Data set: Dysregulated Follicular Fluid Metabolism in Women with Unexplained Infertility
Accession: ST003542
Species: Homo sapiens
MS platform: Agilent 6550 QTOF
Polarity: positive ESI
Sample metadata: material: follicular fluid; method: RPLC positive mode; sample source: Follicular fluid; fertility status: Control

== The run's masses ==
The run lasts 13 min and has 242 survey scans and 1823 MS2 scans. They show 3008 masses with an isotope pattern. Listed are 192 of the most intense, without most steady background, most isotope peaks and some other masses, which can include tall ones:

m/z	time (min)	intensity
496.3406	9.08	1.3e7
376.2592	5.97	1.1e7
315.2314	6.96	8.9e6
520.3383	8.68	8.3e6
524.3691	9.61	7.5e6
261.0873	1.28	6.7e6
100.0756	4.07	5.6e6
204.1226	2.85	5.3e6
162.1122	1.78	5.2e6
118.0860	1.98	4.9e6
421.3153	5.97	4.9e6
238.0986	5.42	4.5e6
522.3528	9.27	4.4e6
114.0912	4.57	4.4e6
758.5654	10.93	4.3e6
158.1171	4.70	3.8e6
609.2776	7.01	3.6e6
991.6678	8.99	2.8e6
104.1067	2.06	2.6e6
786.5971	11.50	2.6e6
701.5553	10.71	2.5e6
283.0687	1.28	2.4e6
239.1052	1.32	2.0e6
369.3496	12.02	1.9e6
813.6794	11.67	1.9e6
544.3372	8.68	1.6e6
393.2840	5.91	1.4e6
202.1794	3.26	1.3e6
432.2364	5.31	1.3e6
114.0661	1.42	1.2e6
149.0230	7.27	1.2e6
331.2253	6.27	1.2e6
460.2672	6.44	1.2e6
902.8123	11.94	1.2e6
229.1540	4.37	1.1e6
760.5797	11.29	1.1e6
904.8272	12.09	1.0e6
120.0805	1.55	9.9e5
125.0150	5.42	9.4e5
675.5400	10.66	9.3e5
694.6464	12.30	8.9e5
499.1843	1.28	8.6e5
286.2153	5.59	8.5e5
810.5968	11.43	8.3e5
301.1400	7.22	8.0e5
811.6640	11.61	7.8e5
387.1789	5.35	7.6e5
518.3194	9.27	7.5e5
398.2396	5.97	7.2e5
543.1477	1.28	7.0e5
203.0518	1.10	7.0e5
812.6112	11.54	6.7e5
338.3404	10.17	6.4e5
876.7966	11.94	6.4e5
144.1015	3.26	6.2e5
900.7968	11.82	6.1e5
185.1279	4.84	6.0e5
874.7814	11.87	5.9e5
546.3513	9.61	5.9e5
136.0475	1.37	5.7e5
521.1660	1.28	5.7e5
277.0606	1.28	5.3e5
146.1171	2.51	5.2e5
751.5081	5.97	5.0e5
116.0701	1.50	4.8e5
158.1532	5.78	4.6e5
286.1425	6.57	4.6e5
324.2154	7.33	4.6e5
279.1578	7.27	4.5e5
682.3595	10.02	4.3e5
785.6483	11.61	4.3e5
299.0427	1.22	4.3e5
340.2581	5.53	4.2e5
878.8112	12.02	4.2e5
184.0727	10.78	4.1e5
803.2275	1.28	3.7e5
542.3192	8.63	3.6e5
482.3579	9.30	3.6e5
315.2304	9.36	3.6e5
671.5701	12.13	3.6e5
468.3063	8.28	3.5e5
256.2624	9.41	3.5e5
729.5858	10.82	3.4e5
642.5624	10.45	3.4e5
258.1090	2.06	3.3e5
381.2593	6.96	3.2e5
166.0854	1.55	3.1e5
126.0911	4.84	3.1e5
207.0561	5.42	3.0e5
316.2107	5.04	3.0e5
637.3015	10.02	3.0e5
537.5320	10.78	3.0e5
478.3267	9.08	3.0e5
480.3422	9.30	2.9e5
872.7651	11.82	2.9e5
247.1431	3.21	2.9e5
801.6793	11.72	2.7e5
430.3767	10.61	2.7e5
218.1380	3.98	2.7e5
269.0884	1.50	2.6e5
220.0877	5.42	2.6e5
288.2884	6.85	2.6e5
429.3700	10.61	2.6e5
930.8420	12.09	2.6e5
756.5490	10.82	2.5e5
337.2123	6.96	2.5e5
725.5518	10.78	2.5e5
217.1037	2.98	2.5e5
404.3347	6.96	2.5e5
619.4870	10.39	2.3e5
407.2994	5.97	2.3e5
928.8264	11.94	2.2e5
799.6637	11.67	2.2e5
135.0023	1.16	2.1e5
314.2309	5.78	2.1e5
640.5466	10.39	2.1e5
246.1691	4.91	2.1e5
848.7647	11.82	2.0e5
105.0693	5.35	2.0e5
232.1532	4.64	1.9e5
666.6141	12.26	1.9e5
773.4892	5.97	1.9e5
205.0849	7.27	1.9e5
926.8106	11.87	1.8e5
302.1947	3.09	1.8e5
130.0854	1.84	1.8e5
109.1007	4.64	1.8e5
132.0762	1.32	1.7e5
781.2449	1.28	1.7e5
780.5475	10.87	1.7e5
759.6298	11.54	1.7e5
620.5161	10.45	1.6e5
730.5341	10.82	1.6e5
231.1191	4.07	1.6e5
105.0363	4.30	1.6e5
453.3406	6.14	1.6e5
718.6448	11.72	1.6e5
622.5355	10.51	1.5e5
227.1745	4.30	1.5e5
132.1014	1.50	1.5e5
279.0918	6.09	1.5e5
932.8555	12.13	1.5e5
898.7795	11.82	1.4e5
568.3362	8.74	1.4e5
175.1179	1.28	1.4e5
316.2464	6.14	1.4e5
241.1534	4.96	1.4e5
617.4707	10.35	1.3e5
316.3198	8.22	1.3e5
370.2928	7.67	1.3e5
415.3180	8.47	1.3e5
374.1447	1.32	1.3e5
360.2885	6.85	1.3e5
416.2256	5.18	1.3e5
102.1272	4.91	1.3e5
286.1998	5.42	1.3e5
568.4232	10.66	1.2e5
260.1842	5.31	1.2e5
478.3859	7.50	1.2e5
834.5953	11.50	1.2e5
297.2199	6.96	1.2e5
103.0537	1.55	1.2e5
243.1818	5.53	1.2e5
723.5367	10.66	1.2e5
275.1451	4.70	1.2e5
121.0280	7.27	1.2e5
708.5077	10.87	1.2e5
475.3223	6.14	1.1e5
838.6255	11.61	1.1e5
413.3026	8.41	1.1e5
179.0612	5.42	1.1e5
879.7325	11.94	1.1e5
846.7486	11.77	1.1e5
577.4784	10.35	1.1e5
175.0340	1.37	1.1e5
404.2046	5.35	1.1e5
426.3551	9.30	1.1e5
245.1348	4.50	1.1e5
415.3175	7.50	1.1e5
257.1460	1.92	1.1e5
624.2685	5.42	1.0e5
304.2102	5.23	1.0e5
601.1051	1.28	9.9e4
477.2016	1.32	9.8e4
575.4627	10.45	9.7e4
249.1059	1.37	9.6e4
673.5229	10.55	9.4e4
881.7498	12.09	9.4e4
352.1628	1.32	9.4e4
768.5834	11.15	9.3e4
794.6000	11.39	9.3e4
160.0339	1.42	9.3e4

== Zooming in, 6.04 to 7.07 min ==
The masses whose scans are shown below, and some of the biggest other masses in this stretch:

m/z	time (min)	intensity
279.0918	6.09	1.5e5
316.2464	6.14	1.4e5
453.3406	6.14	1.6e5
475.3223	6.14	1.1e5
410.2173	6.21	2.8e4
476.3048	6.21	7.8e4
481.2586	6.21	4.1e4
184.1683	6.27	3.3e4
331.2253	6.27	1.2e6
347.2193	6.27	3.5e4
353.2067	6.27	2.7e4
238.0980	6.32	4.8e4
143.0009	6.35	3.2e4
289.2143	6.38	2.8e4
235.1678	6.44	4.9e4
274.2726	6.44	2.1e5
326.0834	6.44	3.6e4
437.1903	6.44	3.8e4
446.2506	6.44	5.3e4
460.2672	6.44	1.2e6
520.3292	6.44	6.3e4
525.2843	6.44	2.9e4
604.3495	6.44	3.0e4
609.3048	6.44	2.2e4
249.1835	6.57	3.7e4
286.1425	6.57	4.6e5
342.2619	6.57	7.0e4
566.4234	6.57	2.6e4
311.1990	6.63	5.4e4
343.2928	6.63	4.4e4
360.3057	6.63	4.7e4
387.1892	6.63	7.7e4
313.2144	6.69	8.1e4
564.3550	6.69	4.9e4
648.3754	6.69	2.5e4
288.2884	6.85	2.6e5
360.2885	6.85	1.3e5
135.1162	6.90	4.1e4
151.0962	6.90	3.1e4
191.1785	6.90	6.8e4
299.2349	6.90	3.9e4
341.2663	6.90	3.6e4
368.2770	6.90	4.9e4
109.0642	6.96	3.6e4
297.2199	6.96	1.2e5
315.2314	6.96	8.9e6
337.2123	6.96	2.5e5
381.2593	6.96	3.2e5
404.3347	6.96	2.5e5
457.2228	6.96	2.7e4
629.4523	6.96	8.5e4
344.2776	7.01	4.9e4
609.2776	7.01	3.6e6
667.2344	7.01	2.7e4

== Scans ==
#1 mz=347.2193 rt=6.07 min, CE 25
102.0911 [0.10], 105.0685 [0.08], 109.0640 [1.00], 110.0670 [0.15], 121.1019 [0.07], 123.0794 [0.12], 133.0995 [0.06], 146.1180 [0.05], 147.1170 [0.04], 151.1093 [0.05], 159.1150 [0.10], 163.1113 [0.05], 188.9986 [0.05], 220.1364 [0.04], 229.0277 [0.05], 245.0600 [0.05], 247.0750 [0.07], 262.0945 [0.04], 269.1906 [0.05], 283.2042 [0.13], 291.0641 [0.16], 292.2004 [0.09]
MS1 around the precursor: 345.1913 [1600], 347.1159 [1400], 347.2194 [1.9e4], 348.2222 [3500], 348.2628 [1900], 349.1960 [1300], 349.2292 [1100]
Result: The ion is C21H31O4+. (p = 0.94). Class: Steroids and steroid derivatives.
Peak formulas, by exact mass: 105.0685 C8H9+ | 109.0640 C7H9O+ | 123.0794 C8H11O+ | 133.0995 C10H13+ | 159.1150 C12H15+ | 163.1113 C11H15O+ | 283.2042 C20H27O+ (CH2O2 + H2O lost)
Possible structures for C21H30O4 [M+H]+ (probability): 0.08 Algestone, CC(=O)C1(O)C(O)CC2C3CCC4=CC(=O)CCC4(C)C3CCC21C | 0.06 18-Hydroxy-11-deoxycorticosterone, CC12CCC(=O)C=C1CCC1C2CCC2(CO)C(C(=O)CO)CCC12 | 0.86 something else

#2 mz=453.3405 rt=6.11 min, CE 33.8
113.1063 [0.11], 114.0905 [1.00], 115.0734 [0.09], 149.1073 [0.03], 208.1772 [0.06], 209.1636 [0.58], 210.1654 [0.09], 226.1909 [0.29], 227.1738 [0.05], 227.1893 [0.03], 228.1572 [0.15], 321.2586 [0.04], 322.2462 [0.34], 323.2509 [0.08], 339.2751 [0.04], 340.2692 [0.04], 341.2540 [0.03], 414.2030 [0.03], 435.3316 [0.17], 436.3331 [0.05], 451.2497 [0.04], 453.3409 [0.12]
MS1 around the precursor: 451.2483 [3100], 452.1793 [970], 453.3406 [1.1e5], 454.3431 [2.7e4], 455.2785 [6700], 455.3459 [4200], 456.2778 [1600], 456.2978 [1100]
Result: The ion is C24H45N4O4+. (p = 0.99). Class: Lactams.
Peak formulas, by exact mass: 113.1063 C6H13N2+ | 114.0905 C6H12NO+ | 209.1636 C12H21N2O+ | 227.1738 C12H23N2O2+ | 228.1572 C12H22NO3+ | 322.2462 C18H32N3O2+ | 453.3409 precursor

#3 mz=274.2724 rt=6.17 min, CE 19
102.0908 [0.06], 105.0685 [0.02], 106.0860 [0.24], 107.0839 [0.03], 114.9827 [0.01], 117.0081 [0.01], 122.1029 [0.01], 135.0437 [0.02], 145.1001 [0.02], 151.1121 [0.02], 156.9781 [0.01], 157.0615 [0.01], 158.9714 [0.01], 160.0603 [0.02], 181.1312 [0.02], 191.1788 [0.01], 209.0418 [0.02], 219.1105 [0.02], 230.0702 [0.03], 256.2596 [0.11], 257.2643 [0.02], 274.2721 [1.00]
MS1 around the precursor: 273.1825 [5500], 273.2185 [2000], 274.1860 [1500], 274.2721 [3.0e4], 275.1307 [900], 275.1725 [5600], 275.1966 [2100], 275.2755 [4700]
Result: The ion is C16H36NO2+. (p = 0.99).
Peak formulas, by exact mass: 102.0908 C5H12NO+ | 106.0860 C4H12NO2+ | 107.0839 C8H11+ | 274.2721 precursor
Possible structures (probability): 0.26 Palmitic acid, CCCCCCCCCCCCCCCC(=O)O as [M+NH4]+ | 0.11 Lauryldiethanolamine, CCCCCCCCCCCCN(CCO)CCO as [M+H]+ | 0.63 something else

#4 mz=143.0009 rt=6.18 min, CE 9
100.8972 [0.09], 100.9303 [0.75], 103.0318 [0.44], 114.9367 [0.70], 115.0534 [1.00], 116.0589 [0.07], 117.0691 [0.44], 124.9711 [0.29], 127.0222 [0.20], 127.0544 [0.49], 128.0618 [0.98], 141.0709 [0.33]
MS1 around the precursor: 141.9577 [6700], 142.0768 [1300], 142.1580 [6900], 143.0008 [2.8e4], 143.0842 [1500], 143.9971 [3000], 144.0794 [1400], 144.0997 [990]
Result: Formula: undetermined. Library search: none.

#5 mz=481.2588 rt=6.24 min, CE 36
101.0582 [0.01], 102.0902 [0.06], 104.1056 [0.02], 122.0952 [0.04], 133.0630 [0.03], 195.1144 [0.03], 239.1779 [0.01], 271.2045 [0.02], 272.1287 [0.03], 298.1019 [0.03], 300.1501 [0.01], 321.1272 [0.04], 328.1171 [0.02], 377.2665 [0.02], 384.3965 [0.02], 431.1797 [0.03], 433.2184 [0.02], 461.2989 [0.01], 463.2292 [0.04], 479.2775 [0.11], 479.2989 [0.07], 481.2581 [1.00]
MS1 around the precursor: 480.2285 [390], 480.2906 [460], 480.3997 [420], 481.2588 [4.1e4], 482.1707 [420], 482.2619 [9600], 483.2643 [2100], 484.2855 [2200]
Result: Small ions: 122.0952 C8H12N+, 102.0902 C5H12NO+. Formula: undetermined. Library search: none.

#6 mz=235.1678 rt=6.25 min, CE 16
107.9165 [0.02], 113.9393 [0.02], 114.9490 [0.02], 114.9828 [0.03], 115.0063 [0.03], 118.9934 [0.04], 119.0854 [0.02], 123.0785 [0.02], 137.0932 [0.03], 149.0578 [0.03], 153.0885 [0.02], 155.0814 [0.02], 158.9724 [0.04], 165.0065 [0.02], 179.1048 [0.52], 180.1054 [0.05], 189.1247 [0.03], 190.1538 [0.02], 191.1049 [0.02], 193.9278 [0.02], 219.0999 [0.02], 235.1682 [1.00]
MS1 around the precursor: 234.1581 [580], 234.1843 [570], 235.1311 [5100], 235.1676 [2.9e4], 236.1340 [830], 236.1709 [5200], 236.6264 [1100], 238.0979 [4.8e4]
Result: The ion is C15H23O2+. (p = 0.96).
Peak formulas, by exact mass: 149.0578 C9H9O2+ (C6H14 lost) | 179.1048 C11H15O2+ (C4H8 lost) | 235.1682 precursor
Possible structures for C15H22O2 [M+H]+ (probability): 0.19 heptyl 2-methylbenzoate, CCCCCCCOC(=O)c1ccccc1C | 0.81 something else

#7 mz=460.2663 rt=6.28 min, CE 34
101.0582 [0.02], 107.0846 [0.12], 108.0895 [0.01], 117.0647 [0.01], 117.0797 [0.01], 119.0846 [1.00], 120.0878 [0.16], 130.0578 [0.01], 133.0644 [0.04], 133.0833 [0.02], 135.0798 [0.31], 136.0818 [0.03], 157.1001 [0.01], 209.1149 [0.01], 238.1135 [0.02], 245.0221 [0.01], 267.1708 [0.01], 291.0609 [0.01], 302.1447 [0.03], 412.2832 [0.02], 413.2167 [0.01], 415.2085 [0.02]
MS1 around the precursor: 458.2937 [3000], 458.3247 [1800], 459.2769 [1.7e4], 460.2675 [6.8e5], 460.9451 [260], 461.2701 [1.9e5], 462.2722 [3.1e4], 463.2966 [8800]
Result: Small ions: 135.0798 C9H11O+, 119.0846 C9H11+, 107.0846 C8H11+. Formula: undetermined. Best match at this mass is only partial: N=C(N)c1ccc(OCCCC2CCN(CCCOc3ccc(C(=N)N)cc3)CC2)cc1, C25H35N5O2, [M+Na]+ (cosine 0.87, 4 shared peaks).

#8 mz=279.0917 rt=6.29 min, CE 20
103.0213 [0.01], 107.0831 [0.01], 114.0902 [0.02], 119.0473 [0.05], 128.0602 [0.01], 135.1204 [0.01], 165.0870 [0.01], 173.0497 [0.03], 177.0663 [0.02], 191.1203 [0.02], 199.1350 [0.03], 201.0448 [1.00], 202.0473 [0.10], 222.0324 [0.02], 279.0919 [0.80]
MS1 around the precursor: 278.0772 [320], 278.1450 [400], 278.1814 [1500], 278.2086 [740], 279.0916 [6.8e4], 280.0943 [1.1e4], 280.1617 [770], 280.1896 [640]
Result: Likely Triphenylphosphine oxide, O=P(c1ccccc1)(c1ccccc1)c1ccccc1 (C18H15OP, [M+H]+). (p = 0.72). Class: Benzene and substituted derivatives.
Peak formulas, by exact mass: 201.0448 C12H10OP+ (*P(=O)(c1ccccc1)c1ccccc1) | 279.0919 precursor
Possible structures for C18H15OP [M+H]+ (probability): 0.72 Triphenylphosphine oxide, O=P(c1ccccc1)(c1ccccc1)c1ccccc1 | 0.28 something else

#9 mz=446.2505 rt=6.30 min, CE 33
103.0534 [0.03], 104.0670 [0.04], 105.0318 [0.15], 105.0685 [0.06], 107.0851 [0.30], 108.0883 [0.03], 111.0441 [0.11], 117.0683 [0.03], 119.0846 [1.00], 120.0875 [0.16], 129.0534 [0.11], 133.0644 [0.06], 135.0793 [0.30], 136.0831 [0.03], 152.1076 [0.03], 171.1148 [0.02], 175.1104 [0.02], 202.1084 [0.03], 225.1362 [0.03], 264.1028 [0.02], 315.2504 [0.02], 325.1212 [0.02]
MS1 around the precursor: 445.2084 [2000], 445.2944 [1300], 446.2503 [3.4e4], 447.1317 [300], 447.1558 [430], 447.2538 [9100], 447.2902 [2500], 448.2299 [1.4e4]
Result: Small ions: 135.0793 C9H11O+, 129.0534 C6H9O3+, 119.0846 C9H11+, 107.0851 C8H11+. Formula: undetermined. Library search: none.

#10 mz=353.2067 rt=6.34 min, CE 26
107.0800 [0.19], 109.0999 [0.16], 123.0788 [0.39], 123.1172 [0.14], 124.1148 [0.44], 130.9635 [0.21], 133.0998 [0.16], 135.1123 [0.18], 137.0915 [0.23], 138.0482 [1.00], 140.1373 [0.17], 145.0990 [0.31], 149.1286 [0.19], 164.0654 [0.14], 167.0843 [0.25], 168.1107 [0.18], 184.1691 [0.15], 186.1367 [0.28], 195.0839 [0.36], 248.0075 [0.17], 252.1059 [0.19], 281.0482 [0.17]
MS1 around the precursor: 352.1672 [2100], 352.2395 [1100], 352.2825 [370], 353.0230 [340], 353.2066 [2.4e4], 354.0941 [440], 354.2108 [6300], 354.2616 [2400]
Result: The ion is C21H30NaO3+. This ion alone may not settle the call. Some main peaks are unassigned, so the spectrum may be mixed.

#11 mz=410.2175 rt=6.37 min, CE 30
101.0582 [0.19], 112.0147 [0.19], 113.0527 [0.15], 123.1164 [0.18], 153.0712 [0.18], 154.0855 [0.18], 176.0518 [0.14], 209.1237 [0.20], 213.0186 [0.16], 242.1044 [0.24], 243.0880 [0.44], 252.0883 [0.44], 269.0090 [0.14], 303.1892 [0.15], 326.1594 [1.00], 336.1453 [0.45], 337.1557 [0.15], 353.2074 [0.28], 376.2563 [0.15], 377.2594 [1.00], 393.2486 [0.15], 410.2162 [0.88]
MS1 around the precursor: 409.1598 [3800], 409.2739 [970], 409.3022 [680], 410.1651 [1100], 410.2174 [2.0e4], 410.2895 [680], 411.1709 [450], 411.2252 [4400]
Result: Small ions: 154.0855 C8H12NO2+, 123.1164 C9H15+. Formula: undetermined. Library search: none.

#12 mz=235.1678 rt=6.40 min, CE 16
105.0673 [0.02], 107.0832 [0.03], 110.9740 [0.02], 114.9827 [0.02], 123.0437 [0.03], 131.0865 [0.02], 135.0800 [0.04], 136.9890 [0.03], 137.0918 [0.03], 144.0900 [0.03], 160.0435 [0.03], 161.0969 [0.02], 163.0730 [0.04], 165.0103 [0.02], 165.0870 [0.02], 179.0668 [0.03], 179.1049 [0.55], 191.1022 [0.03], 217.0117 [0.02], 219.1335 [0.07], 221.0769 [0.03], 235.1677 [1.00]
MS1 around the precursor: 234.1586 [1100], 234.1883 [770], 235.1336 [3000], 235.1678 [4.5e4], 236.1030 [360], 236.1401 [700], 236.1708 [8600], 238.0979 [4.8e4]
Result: Ion C15H23O2+, likely [M+H]+ of C15H22O2; structure open. (p = 0.82).
Peak formulas, by exact mass: 123.0437 C7H7O2+ | 135.0800 C9H11O+ | 179.1049 C11H15O2+ (C4H8 lost) | 235.1677 precursor

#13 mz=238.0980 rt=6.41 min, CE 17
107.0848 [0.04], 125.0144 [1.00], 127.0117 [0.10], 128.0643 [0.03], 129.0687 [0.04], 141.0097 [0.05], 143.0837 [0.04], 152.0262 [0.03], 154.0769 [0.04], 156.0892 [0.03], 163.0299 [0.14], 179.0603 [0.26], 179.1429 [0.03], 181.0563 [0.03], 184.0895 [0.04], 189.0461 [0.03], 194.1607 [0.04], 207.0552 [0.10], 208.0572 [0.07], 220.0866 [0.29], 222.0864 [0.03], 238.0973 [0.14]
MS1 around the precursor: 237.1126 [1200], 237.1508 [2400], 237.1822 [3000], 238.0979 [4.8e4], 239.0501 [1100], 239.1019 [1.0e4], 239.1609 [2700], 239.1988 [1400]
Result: Likely Ketamine, CNC1(c2ccccc2Cl)CCCCC1=O (C13H16ClNO, [M+H]+). (p = 0.73).
Peak formulas, by exact mass: 125.0144 C7H6Cl+ chlorobenzyl | 129.0687 C10H9+ | 141.0097 C7H6ClO+ (C6H11N lost) | 143.0837 C11H11+ (C2H6ClNO lost) | 163.0299 C10H8Cl+ (C3H9NO lost) | 179.0603 C11H12Cl+ (C2H5NO lost) | 207.0552 C12H12ClO+ (CH5N lost) | 220.0866 C13H15ClN+ (H2O lost) | 238.0973 precursor
Possible structures for C13H16ClNO [M+H]+ (probability): 0.73 Ketamine, CNC1(c2ccccc2Cl)CCCCC1=O | 0.27 something else

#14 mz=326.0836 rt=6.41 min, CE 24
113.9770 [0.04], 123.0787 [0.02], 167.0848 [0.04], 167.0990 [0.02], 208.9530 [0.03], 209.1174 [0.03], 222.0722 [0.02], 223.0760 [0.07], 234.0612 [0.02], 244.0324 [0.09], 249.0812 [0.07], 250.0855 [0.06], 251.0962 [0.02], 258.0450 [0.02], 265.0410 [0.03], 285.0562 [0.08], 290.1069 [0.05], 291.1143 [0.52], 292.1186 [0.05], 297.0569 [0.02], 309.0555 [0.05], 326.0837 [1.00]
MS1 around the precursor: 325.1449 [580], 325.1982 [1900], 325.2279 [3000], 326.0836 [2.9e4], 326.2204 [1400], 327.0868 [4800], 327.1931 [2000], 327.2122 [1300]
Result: [M+H]+ of C18H13ClFN3: Midazolam, Cc1ncc2n1-c1ccc(Cl)cc1C(c1ccccc1F)=NC2. (p = 0.90).
Peak formulas, by exact mass: 167.0848 C13H11+ | 249.0812 C16H10FN2+ (C2H4ClN lost) | 251.0962 C16H12FN2+ (C2H2ClN lost) | 285.0562 C16H11ClFN2+ (C2H3N lost) | 290.1069 C18H13FN3+ (HCl lost) | 291.1143 C18H14FN3+• | 297.0569 C17H11ClFN2+ (CH3N lost) | 326.0837 precursor
Possible structures for C18H13ClFN3 [M+H]+ (probability): 0.90 Midazolam, Cc1ncc2n1-c1ccc(Cl)cc1C(c1ccccc1F)=NC2 | 0.10 something else

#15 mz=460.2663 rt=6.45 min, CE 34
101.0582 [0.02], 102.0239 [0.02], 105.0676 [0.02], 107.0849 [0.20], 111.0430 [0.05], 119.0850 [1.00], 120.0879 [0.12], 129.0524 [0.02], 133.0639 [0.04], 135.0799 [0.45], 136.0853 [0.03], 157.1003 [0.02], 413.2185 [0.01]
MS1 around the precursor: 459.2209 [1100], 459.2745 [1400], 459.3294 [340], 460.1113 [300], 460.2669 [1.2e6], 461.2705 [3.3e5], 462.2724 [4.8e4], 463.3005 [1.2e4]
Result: Small ions: 135.0799 C9H11O+, 119.0850 C9H11+, 111.0430 C6H7O2+, 107.0849 C8H11+. Formula: undetermined. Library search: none.

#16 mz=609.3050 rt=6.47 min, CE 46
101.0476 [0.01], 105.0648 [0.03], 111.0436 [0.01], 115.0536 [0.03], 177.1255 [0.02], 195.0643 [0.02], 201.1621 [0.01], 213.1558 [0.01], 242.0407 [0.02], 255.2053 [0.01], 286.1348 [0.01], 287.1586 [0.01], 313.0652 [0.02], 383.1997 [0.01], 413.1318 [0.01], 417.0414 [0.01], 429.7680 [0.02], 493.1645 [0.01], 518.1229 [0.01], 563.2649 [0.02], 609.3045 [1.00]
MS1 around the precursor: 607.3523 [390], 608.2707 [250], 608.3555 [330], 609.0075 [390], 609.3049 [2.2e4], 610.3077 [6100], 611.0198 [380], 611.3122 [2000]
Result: Small ions: 115.0536 C9H7+, 111.0436 C6H7O2+, 105.0648 C3H9N2O2+. Formula: undetermined. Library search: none.

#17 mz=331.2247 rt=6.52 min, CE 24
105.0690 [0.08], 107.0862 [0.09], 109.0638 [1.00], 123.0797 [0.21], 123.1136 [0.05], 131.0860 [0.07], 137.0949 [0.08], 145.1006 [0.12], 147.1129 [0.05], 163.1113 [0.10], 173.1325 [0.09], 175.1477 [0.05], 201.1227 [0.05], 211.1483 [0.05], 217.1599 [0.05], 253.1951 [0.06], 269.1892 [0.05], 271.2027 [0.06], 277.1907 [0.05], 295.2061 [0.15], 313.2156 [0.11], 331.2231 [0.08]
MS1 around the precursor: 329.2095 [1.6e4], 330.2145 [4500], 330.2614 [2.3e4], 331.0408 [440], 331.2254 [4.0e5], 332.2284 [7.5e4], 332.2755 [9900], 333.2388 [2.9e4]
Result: Tentatively hydroxyprogesterone, CC(=O)C1(O)CCC2C3CCC4=CC(=O)CCC4(C)C3CCC21C (C21H30O3, [M+H]+). (p = 0.54).
Peak formulas, by exact mass: 105.0690 C8H9+ | 109.0638 C7H9O+ | 123.0797 C8H11O+ | 137.0949 C9H13O+ | 145.1006 C11H13+ | 163.1113 C11H15O+ | 175.1477 C13H19+ | 269.1892 C19H25O+ (C2H6O2 lost) | 331.2231 precursor
Possible structures for C21H30O3 [M+H]+ (probability): 0.54 hydroxyprogesterone, CC(=O)C1(O)CCC2C3CCC4=CC(=O)CCC4(C)C3CCC21C | 0.11 16alpha-hydroxyprogesterone, CC(=O)C1C(O)CC2C3CCC4=CC(=O)CCC4(C)C3CCC21C | 0.05 CC(=O)C1CCC2(O)C3CCC4=CC(=O)CCC4(C)C3CCC12C | 0.05 CC(=O)C1(O)CC(C)C2C3CCC4=CC(=O)CCC4C3CCC21C | 0.03 15beta-Hydroxyprogesterone, CC(=O)C1CC(O)C2C3CCC4=CC(=O)CCC4(C)C3CCC12C | 0.22 something else

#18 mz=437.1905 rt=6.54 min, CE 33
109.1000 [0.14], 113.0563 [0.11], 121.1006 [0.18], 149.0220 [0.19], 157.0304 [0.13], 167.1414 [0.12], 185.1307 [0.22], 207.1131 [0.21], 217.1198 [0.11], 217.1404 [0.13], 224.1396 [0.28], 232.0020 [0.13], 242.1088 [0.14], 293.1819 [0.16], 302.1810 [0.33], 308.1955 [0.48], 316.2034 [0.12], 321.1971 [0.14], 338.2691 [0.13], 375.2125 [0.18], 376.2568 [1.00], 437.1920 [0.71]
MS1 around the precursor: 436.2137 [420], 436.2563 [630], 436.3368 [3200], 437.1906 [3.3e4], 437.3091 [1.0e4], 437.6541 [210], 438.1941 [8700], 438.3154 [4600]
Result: Small ions: 149.0220 C8H5O3+, 121.1006 C9H13+, 109.1000 C8H13+. Formula: undetermined. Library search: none.

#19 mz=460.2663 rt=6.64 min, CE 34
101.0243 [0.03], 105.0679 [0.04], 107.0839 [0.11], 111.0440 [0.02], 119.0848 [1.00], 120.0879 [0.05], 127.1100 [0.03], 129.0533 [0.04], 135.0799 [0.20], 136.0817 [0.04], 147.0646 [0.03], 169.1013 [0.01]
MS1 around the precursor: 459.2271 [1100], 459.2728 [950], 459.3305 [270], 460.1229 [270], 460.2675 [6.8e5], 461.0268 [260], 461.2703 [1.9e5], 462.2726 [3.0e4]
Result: Small ions: 135.0799 C9H11O+, 119.0848 C9H11+. Formula: undetermined. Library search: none.

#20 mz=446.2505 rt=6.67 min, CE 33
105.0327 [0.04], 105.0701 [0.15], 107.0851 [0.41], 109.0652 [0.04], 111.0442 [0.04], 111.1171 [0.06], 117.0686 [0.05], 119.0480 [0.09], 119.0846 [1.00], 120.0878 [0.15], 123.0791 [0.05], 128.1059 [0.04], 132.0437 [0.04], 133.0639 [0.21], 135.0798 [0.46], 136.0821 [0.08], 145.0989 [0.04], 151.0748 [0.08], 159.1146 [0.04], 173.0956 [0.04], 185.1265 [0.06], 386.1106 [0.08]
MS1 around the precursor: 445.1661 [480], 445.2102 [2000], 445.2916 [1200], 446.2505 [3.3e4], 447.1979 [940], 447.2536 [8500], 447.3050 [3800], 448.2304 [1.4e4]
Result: Small ions: 151.0748 C9H11O2+, 135.0798 C9H11O+, 119.0846 C9H11+, 119.0480 C8H7O+, 117.0686 C9H9+, 107.0851 C8H11+. Formula: undetermined. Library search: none.

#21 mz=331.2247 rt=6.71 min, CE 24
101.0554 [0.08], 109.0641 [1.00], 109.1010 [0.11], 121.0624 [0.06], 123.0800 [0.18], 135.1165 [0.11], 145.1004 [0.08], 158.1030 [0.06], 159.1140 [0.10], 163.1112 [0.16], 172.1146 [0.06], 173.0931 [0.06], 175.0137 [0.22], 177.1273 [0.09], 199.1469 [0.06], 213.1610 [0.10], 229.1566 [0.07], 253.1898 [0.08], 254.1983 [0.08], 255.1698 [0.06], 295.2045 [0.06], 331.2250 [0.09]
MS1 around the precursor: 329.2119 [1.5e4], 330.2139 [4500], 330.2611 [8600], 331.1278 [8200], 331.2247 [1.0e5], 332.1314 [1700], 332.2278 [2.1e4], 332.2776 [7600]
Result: The ion is C21H31O3+. (p = 0.98). Class: Steroids and steroid derivatives.
Peak formulas, by exact mass: 109.0641 C7H9O+ | 109.1010 C8H13+ | 123.0800 C8H11O+ | 135.1165 C10H15+ | 145.1004 C11H13+ | 163.1112 C11H15O+ | 177.1273 C12H17O+ | 199.1469 C15H19+ | 229.1566 C16H21O+ | 295.2045 C21H27O+ (2 H2O lost) | 331.2250 precursor
Possible structures for C21H30O3 [M+H]+ (probability): 0.11 hydroxyprogesterone, CC(=O)C1(O)CCC2C3CCC4=CC(=O)CCC4(C)C3CCC21C | 0.10 16alpha-hydroxyprogesterone, CC(=O)C1C(O)CC2C3CCC4=CC(=O)CCC4(C)C3CCC21C | 0.05 21-hydroxyprogesterone64-85-7, CC12CCC(=O)C=C1CCC1C2CCC2(C)C(C(=O)CO)CCC12 | 0.74 something else

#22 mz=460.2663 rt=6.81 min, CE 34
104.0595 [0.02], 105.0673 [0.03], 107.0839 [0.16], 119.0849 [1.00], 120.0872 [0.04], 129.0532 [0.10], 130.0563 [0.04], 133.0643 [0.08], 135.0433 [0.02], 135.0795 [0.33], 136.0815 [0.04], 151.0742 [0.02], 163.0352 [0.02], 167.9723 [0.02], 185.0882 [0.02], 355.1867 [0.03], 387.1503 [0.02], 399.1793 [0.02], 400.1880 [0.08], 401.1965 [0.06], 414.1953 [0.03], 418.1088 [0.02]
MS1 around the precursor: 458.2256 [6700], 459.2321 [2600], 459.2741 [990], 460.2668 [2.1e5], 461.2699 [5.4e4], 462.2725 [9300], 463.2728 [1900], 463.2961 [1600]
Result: Small ions: 135.0795 C9H11O+, 119.0849 C9H11+. Formula: undetermined. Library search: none.

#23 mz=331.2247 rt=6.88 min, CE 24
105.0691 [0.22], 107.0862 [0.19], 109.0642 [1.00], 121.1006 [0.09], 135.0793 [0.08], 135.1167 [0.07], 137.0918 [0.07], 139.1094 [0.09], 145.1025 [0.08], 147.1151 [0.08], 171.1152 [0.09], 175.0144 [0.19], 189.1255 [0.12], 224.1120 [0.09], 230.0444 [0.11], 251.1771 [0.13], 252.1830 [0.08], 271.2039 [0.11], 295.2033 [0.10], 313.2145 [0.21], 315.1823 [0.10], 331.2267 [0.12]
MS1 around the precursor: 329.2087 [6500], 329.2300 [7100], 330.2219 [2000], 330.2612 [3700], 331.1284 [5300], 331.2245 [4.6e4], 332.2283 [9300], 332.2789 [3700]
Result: [M+H]+ of C21H30O3; probably hydroxyprogesterone, CC(=O)C1(O)CCC2C3CCC4=CC(=O)CCC4(C)C3CCC21C or a near isomer. (p = 0.85).
Peak formulas, by exact mass: 105.0691 C8H9+ | 109.0642 C7H9O+ | 121.1006 C9H13+ | 135.0793 C9H11O+ | 135.1167 C10H15+ | 147.1151 C11H15+ | 171.1152 C13H15+ | 189.1255 C13H17O+ | 251.1771 C19H23+ | 271.2039 C19H27O+ (C2H4O2 lost) | 295.2033 C21H27O+ (2 H2O lost) | 313.2145 C21H29O2+ (H2O lost) | 331.2267 precursor
Possible structures for C21H30O3 [M+H]+ (probability): 0.46 hydroxyprogesterone, CC(=O)C1(O)CCC2C3CCC4=CC(=O)CCC4(C)C3CCC21C | 0.15 16alpha-hydroxyprogesterone, CC(=O)C1C(O)CC2C3CCC4=CC(=O)CCC4(C)C3CCC21C | 0.08 CC(=O)C1(O)CC(C)C2C3CCC4=CC(=O)CCC4C3CCC21C | 0.04 CC12CCC(=O)C=C1CCC1C2CCC2(C)C1CCC21OC1(C)O | 0.27 something else

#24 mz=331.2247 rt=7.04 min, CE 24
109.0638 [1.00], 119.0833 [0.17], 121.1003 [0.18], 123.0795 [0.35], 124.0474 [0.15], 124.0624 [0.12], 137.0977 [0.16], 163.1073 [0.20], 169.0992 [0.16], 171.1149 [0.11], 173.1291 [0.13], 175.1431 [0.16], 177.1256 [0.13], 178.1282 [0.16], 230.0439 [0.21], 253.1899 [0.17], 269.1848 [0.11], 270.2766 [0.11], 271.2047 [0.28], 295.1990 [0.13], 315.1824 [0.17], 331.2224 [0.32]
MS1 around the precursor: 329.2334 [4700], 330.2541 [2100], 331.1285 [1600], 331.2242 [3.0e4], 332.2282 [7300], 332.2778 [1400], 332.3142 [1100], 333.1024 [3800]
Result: The ion is C21H31O3+.

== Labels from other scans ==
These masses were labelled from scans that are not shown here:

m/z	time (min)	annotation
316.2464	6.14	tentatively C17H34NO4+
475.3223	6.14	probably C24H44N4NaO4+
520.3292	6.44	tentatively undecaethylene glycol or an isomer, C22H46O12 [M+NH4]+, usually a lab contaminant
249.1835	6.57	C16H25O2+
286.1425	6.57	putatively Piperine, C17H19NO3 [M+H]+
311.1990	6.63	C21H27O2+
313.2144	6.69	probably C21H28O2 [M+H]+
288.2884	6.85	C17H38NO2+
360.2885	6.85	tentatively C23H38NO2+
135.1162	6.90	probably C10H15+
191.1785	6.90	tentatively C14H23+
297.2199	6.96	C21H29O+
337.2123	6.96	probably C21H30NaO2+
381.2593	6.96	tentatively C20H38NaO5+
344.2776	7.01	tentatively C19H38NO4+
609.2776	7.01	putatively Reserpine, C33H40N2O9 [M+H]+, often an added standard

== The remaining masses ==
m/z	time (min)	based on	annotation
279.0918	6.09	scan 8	likely Triphenylphosphine oxide, C18H15OP [M+H]+, usually a lab contaminant
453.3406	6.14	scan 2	C24H45N4O4+
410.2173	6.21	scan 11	no label
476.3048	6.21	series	probably an ethoxylated polymer, one of a series 44.026 Da apart in neutral mass
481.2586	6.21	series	probably an ethoxylated polymer, one of a series 44.026 Da apart in neutral mass
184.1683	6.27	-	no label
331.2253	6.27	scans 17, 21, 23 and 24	likely hydroxyprogesterone or an isomer, C21H30O3 [M+H]+
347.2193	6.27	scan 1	C21H31O4+
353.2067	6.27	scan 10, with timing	probably [M+Na]+ of the molecule that gives 331.2253 (likely hydroxyprogesterone or an isomer)
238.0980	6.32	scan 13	likely Ketamine, C13H16ClNO [M+H]+
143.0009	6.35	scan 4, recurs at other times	no label (perhaps background, or a peak's tail)
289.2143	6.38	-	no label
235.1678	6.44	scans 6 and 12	probably C15H22O2 [M+H]+
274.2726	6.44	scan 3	C16H36NO2+
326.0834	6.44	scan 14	Midazolam, C18H13ClFN3 [M+H]+
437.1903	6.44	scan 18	no label
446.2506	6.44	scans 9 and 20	no label
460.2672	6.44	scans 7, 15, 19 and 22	no label
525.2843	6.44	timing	probably [M+Na]+ of the molecule that gives 520.3292 (tentatively undecaethylene glycol or an isomer), usually a lab contaminant
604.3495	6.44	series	probably an ethoxylated polymer, one of a series 44.026 Da apart in neutral mass
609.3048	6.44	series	probably an ethoxylated polymer, one of a series 44.026 Da apart in neutral mass
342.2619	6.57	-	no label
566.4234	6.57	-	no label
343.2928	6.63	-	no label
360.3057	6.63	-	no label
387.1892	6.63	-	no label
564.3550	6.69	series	probably an ethoxylated polymer, one of a series 44.026 Da apart in neutral mass
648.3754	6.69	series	probably an ethoxylated polymer, one of a series 44.026 Da apart in neutral mass
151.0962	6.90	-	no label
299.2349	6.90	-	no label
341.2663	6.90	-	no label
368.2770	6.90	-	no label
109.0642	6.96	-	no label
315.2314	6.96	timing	probably [M+H]+ of the molecule that gives 337.2123 (C21H30O2)
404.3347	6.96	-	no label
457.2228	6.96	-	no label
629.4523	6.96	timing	probably [2M+H]+ of the molecule that gives 337.2123 (C21H30O2)
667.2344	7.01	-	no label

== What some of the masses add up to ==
- At 6.27 min, 2 masses probably come from one molecule, likely hydroxyprogesterone or an isomer (C21H30O3): 331.2253 [M+H]+ and 353.2067 [M+Na]+.
- At 6.44 min, 2 masses probably come from one molecule, tentatively undecaethylene glycol or an isomer (C22H46O12), usually a lab contaminant: 520.3292 [M+NH4]+ and 525.2843 [M+Na]+.
- At 6.96 min, 3 masses probably come from one molecule, C21H30O2: 337.2123 [M+Na]+, 315.2314 [M+H]+ and 629.4523 [2M+H]+.